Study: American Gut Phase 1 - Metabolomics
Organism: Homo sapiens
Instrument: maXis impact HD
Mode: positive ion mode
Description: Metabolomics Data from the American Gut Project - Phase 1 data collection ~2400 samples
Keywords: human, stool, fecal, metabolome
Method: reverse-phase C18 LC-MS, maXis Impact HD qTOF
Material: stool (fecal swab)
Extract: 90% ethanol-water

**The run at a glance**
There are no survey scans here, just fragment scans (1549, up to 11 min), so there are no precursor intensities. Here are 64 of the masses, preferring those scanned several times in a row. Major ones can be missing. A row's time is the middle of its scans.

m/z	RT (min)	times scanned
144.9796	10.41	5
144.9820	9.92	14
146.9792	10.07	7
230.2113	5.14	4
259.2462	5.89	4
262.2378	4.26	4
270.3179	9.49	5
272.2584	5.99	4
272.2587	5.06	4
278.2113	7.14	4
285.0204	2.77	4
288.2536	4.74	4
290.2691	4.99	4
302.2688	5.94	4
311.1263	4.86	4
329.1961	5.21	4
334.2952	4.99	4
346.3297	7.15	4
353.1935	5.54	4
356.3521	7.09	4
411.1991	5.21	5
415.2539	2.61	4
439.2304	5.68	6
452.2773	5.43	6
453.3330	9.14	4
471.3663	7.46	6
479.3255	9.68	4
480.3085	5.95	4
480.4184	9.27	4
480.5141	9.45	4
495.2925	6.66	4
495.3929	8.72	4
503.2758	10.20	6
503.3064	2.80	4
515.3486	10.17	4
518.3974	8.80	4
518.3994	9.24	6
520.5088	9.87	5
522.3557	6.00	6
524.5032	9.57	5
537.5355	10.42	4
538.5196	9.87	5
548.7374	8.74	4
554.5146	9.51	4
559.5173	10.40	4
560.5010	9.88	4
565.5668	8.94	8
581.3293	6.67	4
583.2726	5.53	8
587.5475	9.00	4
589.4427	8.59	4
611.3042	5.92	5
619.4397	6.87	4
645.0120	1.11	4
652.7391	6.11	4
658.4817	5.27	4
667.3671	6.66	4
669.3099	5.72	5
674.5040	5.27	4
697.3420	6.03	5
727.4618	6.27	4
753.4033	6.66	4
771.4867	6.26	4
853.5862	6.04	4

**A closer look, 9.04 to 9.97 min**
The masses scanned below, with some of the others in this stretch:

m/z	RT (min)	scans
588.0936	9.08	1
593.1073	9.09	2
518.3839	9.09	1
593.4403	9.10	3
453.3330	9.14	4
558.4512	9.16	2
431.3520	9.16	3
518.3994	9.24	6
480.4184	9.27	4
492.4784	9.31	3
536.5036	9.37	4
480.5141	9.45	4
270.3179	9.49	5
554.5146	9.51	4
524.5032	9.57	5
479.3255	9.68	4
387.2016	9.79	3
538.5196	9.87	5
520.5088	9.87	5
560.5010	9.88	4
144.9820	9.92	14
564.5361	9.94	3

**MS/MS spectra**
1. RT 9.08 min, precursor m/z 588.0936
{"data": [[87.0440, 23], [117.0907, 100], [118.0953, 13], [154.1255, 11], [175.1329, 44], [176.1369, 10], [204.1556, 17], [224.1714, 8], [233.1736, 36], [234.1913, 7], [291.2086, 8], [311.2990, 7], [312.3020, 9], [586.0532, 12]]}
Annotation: Small ions: 87.0440 C4H7O2+. Formula: undetermined. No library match.

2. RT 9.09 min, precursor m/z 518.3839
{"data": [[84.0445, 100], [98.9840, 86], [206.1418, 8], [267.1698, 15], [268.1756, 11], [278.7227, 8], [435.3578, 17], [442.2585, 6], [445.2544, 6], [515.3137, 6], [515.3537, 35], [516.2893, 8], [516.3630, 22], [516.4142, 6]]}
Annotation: Ion formula probably C31H52NO5+. Some main peaks are unassigned, so the spectrum may be mixed.

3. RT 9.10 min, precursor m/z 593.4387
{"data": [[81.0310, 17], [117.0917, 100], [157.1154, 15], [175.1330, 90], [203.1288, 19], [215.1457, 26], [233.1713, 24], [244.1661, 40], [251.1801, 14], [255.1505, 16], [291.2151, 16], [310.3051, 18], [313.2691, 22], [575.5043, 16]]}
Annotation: A weak lead: HexCer 24:1;O3, C30H57NO9, [M+NH4]+. This scan alone may not settle the call.
Annotated peaks:
- 291.2151: C15H31O5+
- 251.1801: C19H23+
- 203.1288: C13H17NO+•
- 175.1330: C9H19O3+
- 117.0917: C6H13O2+

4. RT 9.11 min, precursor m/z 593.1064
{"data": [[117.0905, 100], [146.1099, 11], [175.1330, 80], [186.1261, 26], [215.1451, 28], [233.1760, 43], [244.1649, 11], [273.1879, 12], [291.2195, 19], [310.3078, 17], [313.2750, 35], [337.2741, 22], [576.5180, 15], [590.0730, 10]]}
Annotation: Formula: undetermined. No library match.

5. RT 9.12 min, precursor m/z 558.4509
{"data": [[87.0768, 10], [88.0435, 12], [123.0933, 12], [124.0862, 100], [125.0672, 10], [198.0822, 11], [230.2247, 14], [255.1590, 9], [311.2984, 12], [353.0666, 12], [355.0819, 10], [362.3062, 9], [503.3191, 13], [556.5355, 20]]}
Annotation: Small ions: 124.0862 C6H10N3+. Formula: undetermined. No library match.

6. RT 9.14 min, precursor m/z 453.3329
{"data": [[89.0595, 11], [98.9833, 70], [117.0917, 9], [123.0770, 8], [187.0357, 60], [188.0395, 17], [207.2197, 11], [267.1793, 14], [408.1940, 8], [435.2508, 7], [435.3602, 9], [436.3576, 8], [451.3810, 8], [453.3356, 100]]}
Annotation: Ion formula probably C30H45O3+. This scan alone may not settle the call. Some main peaks are unassigned, so the spectrum may be mixed.

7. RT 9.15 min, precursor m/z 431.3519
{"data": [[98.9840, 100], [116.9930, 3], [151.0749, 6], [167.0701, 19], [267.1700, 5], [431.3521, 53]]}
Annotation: Ion formula probably C28H47O3+. This scan alone may not settle the call. Some main peaks are unassigned, so the spectrum may be mixed.

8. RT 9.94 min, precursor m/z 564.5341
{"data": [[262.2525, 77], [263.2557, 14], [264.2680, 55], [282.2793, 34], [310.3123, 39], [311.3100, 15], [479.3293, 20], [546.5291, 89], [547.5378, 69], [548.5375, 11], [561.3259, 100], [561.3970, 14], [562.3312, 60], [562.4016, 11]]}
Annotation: ceramide; Cer 36:2;O2; C36H69NO3; [M+H]+. Sum composition; the individual chains are not resolved.
Annotated peaks:
- 282.2793: C18H36NO+
- 264.2680: C18H34N+
- 262.2525: C18H32N+

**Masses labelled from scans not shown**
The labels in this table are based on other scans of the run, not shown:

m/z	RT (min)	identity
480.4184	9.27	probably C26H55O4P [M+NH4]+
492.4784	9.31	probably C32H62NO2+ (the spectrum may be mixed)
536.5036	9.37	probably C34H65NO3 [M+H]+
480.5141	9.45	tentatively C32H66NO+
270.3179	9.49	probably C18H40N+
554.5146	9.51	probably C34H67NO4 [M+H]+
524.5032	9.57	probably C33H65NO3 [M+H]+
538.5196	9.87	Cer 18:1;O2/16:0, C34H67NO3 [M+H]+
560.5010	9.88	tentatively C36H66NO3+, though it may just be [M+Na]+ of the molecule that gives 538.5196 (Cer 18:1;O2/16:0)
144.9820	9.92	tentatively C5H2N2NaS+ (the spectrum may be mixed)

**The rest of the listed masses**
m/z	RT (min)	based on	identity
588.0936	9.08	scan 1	unassigned
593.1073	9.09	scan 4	unassigned
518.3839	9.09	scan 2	tentatively C31H52NO5+ (the spectrum may be mixed)
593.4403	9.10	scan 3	tentatively HexCer 24:1;O3, C30H57NO9 [M+NH4]+
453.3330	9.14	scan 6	tentatively C30H45O3+ (the spectrum may be mixed)
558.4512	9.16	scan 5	unassigned
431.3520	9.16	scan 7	tentatively C28H47O3+ (the spectrum may be mixed)
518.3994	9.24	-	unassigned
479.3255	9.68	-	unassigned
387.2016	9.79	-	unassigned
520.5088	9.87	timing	probably [M+H-H2O]+ of the molecule that gives 538.5196 (Cer 18:1;O2/16:0)
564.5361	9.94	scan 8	Cer 36:2;O2, C36H69NO3 [M+H]+

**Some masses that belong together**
- At 9.87 min, 2 masses probably come from one molecule, Cer 18:1;O2/16:0 (C34H67NO3): 538.5196 [M+H]+ and 520.5088 [M+H-H2O]+.